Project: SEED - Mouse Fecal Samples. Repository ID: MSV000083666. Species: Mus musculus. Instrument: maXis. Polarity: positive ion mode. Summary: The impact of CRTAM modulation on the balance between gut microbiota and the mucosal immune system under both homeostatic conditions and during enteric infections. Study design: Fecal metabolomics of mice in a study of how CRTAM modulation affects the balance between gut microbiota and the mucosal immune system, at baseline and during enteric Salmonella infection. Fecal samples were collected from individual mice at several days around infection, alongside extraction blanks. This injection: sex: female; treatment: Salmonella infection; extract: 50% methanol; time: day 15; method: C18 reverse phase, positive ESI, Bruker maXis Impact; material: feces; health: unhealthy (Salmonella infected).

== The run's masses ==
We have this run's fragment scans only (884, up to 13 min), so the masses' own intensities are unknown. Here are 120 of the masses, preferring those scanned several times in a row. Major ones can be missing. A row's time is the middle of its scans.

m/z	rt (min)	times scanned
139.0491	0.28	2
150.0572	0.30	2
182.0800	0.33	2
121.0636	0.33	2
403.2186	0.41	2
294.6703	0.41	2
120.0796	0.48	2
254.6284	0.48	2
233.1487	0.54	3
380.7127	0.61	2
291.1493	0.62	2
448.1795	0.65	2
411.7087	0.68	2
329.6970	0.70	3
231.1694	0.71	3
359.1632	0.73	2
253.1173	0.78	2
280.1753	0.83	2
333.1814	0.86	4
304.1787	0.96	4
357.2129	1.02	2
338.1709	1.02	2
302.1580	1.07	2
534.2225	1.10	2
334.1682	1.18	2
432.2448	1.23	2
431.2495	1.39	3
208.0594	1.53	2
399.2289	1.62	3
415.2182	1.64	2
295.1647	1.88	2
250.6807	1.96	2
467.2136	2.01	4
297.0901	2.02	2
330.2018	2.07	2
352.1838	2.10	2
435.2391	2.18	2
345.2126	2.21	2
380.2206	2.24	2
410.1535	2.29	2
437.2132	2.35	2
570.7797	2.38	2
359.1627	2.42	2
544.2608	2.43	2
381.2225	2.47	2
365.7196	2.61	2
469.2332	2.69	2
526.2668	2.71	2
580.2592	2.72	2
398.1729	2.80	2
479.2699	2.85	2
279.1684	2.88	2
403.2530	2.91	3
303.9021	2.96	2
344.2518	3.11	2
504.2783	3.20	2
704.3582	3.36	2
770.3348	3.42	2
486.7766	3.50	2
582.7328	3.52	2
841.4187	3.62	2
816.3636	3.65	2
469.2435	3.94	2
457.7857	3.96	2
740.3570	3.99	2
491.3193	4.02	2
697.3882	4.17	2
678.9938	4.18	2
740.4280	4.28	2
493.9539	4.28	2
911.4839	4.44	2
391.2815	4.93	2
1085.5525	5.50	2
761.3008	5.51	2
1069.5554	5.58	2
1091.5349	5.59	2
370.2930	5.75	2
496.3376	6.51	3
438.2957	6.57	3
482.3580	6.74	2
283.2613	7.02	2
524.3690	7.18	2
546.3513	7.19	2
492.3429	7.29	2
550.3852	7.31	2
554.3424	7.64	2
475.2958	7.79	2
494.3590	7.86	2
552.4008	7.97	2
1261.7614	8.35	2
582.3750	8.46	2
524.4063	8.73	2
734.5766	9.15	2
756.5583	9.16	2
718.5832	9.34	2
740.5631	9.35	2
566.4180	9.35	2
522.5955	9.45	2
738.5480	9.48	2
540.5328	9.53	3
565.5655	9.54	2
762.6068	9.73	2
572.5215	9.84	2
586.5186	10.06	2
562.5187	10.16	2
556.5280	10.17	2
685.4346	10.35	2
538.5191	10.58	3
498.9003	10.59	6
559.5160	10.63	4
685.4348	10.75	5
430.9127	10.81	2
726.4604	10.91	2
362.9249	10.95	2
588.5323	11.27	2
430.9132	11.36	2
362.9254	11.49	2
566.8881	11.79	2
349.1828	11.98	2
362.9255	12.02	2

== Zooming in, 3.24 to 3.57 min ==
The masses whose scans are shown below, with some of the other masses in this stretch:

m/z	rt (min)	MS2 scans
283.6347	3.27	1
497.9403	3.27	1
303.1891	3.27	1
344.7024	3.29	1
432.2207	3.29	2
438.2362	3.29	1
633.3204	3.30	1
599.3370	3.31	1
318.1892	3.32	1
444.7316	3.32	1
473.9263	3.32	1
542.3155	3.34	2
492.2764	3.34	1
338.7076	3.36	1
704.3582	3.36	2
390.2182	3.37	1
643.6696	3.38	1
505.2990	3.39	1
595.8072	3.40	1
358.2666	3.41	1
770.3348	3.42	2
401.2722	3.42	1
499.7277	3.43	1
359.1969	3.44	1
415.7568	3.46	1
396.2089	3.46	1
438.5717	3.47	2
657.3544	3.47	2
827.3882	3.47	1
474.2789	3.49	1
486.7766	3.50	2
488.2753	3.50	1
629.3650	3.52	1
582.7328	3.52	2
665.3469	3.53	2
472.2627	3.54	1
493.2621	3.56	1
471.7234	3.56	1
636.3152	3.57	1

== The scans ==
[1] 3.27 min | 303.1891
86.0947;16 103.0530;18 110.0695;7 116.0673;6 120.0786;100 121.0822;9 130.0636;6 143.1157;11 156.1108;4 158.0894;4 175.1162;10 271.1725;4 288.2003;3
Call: By mass alone: 130.0636 C9H8N+, 103.0530 C8H7+, 86.0947 C5H12N+. Possible markers: 86.0947 (leucine or isoleucine immonium). No formula scored well. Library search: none.

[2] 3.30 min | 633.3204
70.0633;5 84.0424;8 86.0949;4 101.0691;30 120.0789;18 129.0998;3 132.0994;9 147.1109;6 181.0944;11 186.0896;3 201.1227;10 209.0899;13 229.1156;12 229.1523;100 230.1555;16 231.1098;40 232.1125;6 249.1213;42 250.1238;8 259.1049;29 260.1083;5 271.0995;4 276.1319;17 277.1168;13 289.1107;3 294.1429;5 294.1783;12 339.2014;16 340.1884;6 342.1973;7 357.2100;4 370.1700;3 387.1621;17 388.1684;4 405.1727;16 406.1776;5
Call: Ion C30H45N6O9+, likely [M+H]+ of C30H44N6O9; structure open. Estimated probability 0.98.
Annotated peaks:
  101.0691 C4H9N2O+
  147.1109 C6H15N2O2+
  201.1227 C9H17N2O3+
  209.0899 C10H13N2O3+
  229.1156 C10H17N2O4+
  229.1523 C11H21N2O3+
  231.1098 C13H15N2O2+
  249.1213 C13H17N2O3+
  259.1049 C14H15N2O3+
  276.1319 C14H18N3O3+
  294.1429 C14H20N3O4+
  294.1783 C15H24N3O3+
  340.1884 C21H26NO3+
  405.1727 C19H25N4O6+

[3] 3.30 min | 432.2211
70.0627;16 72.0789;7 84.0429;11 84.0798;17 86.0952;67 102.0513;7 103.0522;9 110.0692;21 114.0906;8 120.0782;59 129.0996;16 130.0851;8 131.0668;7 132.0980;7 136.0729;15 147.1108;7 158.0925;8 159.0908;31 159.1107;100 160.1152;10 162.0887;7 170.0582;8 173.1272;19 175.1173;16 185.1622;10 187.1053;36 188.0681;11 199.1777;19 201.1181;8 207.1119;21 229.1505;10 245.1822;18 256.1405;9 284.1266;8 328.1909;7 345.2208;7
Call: By mass alone: 147.1108 C6H15N2O2+, 86.0952 C5H12N+, 84.0798 C5H10N+, 84.0429 C4H6NO+. Possible markers: 86.0952 (leucine or isoleucine immonium), 84.0798 (lysine or pipecolate immonium). No formula scored well. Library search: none.

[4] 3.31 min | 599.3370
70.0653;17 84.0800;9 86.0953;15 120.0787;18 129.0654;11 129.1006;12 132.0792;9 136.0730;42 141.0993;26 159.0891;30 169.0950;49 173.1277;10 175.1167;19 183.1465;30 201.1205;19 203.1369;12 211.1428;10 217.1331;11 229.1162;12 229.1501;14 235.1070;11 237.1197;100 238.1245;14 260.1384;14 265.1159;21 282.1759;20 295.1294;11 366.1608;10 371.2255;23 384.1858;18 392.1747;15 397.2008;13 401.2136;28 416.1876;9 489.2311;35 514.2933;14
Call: Ion C27H47N6O9+, likely [M+H]+ of C27H46N6O9; structure open. Estimated probability 0.92. Likely class: Polypeptides. A better scan would help confirm this.
Annotated peaks:
  70.0653 C4H8N+
  84.0800 C5H10N+
  86.0953 C5H12N+
  129.0654 C5H9N2O2+
  129.1006 C6H13N2O+
  132.0792 C9H10N+
  136.0730 C6H8N4+•
  159.0891 C10H11N2+
  169.0950 C8H13N2O2+
  173.1277 C8H17N2O2+
  175.1167 C6H15N4O2+
  183.1465 C10H19N2O+
  201.1205 C9H17N2O3+
  203.1369 C9H19N2O3+
  211.1428 C11H19N2O2+
  235.1070 C12H15N2O3+
  384.1858 C16H26N5O6+
  392.1747 C14H26N5O8+
  397.2008 C13H29N6O8+
  401.2136 C20H33O8+
  416.1876 C19H30NO9+
  489.2311 C24H33N4O7+

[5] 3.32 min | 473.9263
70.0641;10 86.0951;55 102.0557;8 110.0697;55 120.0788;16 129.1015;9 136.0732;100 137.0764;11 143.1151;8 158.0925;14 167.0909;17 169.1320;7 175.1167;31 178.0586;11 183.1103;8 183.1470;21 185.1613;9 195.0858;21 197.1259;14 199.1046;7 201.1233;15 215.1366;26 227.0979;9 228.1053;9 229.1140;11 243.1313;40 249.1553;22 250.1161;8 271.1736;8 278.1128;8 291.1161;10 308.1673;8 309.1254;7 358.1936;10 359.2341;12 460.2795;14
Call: By mass alone: 129.1015 C6H13N2O+, 110.0697 C5H8N3+, 86.0951 C5H12N+, 70.0641 C4H8N+. Possible markers: 110.0697 (histidine immonium), 86.0951 (leucine or isoleucine immonium). No formula scored well. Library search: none.

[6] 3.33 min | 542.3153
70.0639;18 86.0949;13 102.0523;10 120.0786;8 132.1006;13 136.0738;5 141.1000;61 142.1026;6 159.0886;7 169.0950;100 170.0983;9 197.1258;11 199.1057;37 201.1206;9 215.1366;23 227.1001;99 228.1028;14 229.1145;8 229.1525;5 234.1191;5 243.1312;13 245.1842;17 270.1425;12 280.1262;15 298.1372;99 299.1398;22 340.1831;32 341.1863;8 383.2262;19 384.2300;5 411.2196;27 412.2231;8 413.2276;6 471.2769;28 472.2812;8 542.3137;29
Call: Ion C25H44N5O8+, likely [M+H]+ of C25H43N5O8; structure open. Estimated probability 0.99. Likely class: Polypeptides.
Ranked candidates for C25H43N5O8 [M+H]+:
  7% CCC(C)C(NC(=O)C(NC(=O)C(CCC(=O)O)NC(=O)C1CCCN1C(=O)C(C)N)C(C)CC)C(=O)O (in silico)
  4% CCC(C)C(NC(=O)C(CCC(=O)O)NC(=O)C1CCCN1C(=O)C(C)N)C(=O)NC(CC(C)C)C(=O)O (in silico)
  89% not listed
Annotated peaks:
  70.0639 C4H8N+
  86.0949 C5H12N+
  132.1006 C6H14NO2+
  136.0738 C8H10NO+
  141.1000 C7H13N2O+
  169.0950 C8H13N2O2+
  197.1258 C10H17N2O2+
  199.1057 C9H15N2O3+
  201.1206 C9H17N2O3+
  215.1366 C10H19N2O3+
  227.1001 C10H15N2O4+
  229.1525 C11H21N2O3+
  243.1312 C11H19N2O4+
  245.1842 C12H25N2O3+
  270.1425 C12H20N3O4+
  280.1262 C13H18N3O4+
  298.1372 C13H20N3O5+
  340.1831 C16H26N3O5+
  383.2262 C18H31N4O5+
  411.2196 C19H31N4O6+
  471.2769 C22H39N4O7+ loss of C3H5NO
  542.3137 precursor

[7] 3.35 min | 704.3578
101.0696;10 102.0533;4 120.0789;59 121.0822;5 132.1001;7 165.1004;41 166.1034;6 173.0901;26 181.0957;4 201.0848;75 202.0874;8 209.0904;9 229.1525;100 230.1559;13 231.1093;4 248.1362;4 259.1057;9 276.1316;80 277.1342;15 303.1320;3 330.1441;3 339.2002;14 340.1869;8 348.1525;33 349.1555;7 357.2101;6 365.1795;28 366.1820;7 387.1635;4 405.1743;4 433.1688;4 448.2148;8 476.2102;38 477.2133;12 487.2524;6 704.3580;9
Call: Ion C33H50N7O10+, likely [M+H]+ of C33H49N7O10; structure open. Estimated probability 0.97. Likely class: Polypeptides.
Annotated peaks:
  101.0696 C4H9N2O+
  132.1001 C6H14NO2+
  165.1004 C9H13N2O+
  173.0901 C7H13N2O3+
  201.0848 C8H13N2O4+
  209.0904 C10H13N2O3+
  229.1525 C11H21N2O3+
  259.1057 C14H15N2O3+
  276.1316 C14H18N3O3+
  476.2102 C22H30N5O7+
  704.3580 precursor

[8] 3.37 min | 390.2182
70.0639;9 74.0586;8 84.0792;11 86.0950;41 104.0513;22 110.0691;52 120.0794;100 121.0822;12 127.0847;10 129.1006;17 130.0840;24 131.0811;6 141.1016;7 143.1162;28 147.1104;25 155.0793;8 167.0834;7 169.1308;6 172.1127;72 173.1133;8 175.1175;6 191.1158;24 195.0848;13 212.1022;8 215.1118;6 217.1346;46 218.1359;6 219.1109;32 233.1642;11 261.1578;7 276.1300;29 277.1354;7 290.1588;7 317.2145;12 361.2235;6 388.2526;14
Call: By mass alone: 147.1104 C6H15N2O2+, 141.1016 C7H13N2O+, 86.0950 C5H12N+, 84.0792 C5H10N+, 74.0586 C3H8NO+, 70.0639 C4H8N+. Possible markers: 86.0950 (leucine or isoleucine immonium). Tentative formulas, best first: C21H32N3O2S+ 0.12. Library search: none.

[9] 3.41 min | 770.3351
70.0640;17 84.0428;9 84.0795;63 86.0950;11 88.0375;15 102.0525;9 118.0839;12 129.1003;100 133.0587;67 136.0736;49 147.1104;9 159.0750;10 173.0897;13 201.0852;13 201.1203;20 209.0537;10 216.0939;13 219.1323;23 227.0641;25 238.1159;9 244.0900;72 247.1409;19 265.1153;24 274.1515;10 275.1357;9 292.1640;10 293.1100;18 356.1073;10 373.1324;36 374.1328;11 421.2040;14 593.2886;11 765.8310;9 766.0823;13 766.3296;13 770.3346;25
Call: By mass alone: 147.1104 C6H15N2O2+, 88.0375 C3H6NO2+, 86.0950 C5H12N+, 84.0795 C5H10N+, 70.0640 C4H8N+. Possible markers: 84.0795 (lysine or pipecolate immonium), 70.0640 (proline immonium). No formula scored well. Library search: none.

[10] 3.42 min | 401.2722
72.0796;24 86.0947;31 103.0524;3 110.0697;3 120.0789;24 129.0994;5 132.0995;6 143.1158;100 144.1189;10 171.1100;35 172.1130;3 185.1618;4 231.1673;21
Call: Ion C19H37N4O5+, likely [M+H]+ of C19H36N4O5; structure open. Estimated probability 0.94.
Annotated peaks:
  72.0796 C4H10N+
  86.0947 C5H12N+
  143.1158 C7H15N2O+
  171.1100 C8H15N2O2+
  231.1673 C11H23N2O3+

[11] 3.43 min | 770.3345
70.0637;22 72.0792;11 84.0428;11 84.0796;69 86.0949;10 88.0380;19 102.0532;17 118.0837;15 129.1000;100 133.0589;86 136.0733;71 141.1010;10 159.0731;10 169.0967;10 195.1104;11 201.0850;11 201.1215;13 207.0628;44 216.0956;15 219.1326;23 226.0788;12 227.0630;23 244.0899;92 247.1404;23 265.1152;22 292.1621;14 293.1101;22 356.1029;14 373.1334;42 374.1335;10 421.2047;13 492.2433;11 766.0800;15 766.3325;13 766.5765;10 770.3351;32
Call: By mass alone: 102.0532 C4H8NO2+, 88.0380 C3H6NO2+, 86.0949 C5H12N+, 84.0796 C5H10N+, 72.0792 C4H10N+, 70.0637 C4H8N+. Possible markers: 84.0796 (lysine or pipecolate immonium), 70.0637 (proline immonium). No formula scored well. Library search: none.

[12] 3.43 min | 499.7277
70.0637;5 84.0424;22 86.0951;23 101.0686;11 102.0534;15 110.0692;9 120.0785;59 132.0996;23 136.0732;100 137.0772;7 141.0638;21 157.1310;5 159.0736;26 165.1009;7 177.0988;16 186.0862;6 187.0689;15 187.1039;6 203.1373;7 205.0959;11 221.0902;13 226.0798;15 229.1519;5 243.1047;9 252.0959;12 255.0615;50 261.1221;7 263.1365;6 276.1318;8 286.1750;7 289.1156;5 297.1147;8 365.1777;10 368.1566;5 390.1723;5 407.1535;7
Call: By mass alone: 102.0534 C4H8NO2+, 86.0951 C5H12N+. Possible markers: 86.0951 (leucine or isoleucine immonium). No formula scored well. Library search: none.

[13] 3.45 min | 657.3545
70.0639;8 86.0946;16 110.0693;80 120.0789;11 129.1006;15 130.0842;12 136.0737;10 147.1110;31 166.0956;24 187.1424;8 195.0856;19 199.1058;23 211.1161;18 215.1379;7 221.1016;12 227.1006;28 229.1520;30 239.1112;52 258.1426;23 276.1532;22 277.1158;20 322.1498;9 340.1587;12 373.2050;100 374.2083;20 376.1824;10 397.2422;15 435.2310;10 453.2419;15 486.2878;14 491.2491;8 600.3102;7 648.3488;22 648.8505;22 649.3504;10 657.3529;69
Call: By mass alone: 147.1110 C6H15N2O2+, 86.0946 C5H12N+, 70.0639 C4H8N+. Possible markers: 86.0946 (leucine or isoleucine immonium). No formula scored well. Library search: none.

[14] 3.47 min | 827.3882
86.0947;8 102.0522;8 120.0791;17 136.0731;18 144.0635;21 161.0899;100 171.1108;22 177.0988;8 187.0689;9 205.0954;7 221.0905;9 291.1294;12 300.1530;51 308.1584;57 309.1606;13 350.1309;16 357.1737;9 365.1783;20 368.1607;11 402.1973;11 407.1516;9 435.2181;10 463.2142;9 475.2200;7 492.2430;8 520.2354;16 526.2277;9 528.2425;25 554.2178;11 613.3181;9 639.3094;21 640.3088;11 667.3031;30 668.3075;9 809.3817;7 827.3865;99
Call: By mass alone: 161.0899 C6H13N2O3+, 144.0635 C6H10NO3+, 86.0947 C5H12N+. No formula scored well. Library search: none.

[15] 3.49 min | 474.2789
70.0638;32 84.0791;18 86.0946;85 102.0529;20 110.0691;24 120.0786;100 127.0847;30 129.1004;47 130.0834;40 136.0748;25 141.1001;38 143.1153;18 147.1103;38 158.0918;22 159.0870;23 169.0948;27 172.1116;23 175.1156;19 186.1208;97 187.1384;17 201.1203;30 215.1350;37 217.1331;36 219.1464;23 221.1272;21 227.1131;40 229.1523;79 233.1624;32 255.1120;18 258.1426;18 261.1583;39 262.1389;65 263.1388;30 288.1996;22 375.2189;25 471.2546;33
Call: By mass alone: 172.1116 C12H14N+, 147.1103 C6H15N2O2+, 136.0748 C8H10NO+, 102.0529 C4H8NO2+, 86.0946 C5H12N+, 84.0791 C5H10N+, 70.0638 C4H8N+. Possible markers: 136.0748 (tyrosine immonium), 86.0946 (leucine or isoleucine immonium), 84.0791 (lysine or pipecolate immonium). No formula scored well. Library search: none.

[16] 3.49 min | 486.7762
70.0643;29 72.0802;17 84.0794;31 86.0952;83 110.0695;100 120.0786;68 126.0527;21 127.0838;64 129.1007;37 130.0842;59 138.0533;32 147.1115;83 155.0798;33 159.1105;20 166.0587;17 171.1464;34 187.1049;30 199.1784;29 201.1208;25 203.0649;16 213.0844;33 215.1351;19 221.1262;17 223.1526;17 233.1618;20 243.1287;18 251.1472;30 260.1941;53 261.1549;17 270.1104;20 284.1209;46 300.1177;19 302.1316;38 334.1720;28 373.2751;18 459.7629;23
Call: Precursor loses HCN to 459.7629. By mass alone: 86.0952 C5H12N+, 84.0794 C5H10N+, 72.0802 C4H10N+, 70.0643 C4H8N+. Possible markers: 86.0952 (leucine or isoleucine immonium), 84.0794 (lysine or pipecolate immonium), 70.0643 (proline immonium). No formula scored well. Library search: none.

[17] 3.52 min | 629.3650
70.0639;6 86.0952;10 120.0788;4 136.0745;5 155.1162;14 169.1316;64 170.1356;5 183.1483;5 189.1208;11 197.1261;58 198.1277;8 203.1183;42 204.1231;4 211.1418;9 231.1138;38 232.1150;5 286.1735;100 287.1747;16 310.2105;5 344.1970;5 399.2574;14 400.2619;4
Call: By mass alone: 86.0952 C5H12N+, 70.0639 C4H8N+. No formula scored well. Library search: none.

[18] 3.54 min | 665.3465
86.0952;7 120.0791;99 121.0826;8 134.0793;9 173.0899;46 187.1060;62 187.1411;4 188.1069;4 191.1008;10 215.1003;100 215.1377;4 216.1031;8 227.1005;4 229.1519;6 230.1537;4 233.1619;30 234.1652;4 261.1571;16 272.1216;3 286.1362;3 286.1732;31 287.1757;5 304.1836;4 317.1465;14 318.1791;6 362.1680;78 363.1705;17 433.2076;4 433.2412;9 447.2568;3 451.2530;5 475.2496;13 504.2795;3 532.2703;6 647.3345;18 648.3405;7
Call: Ion C31H49N6O10+, likely [M+H]+ of C31H48N6O10; structure open. Estimated probability 0.96.
Annotated peaks:
  86.0952 C5H12N+
  134.0793 C5H12NO3+
  173.0899 C7H13N2O3+
  187.1060 C8H15N2O3+
  215.1003 C9H15N2O4+
  229.1519 C11H21N2O3+
  233.1619 C14H21N2O+
  261.1571 C15H21N2O2+
  286.1732 C13H24N3O4+
  318.1791 C17H24N3O3+
  362.1680 C18H24N3O5+
  532.2703 C26H38N5O7+
  647.3345 C31H47N6O9+ loss of H2O

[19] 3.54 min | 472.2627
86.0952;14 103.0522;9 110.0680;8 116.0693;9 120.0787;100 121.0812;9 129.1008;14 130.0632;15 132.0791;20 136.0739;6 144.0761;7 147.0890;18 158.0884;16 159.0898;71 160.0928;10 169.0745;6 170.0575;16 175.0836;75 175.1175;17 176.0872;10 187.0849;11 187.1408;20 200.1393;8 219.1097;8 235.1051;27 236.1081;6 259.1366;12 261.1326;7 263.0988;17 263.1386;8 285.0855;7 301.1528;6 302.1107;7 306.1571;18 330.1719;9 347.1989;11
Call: By mass alone: 159.0898 C10H11N2+, 132.0791 C9H10N+, 130.0632 C9H8N+, 116.0693 C5H10NO2+, 86.0952 C5H12N+. Possible markers: 159.0898 (tryptophan immonium), 130.0632 (indole methylene). No formula scored well. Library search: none.

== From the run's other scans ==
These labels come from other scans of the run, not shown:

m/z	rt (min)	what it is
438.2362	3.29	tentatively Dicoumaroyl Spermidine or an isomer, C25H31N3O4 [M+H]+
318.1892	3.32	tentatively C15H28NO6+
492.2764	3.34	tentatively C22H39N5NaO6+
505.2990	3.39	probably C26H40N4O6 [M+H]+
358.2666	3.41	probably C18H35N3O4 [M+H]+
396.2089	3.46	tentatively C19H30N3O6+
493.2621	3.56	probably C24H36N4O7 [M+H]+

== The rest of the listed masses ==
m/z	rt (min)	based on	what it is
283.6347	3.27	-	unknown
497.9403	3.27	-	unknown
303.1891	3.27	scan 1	unknown
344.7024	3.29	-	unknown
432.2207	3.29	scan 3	unknown
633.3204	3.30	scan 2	probably C30H44N6O9 [M+H]+
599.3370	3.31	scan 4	probably C27H46N6O9 [M+H]+
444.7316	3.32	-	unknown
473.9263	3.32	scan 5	unknown
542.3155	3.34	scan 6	probably C25H43N5O8 [M+H]+
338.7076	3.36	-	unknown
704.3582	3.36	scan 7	probably C33H49N7O10 [M+H]+
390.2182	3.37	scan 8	unknown
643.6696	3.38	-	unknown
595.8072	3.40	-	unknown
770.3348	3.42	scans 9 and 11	unknown
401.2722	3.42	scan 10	probably C19H36N4O5 [M+H]+
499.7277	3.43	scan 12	unknown
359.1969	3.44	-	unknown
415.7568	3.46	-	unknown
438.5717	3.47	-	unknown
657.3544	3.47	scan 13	unknown
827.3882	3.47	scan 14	unknown
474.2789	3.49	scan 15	unknown
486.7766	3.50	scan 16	unknown
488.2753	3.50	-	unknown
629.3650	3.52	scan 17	unknown
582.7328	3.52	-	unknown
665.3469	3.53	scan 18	probably C31H48N6O10 [M+H]+
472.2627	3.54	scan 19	unknown
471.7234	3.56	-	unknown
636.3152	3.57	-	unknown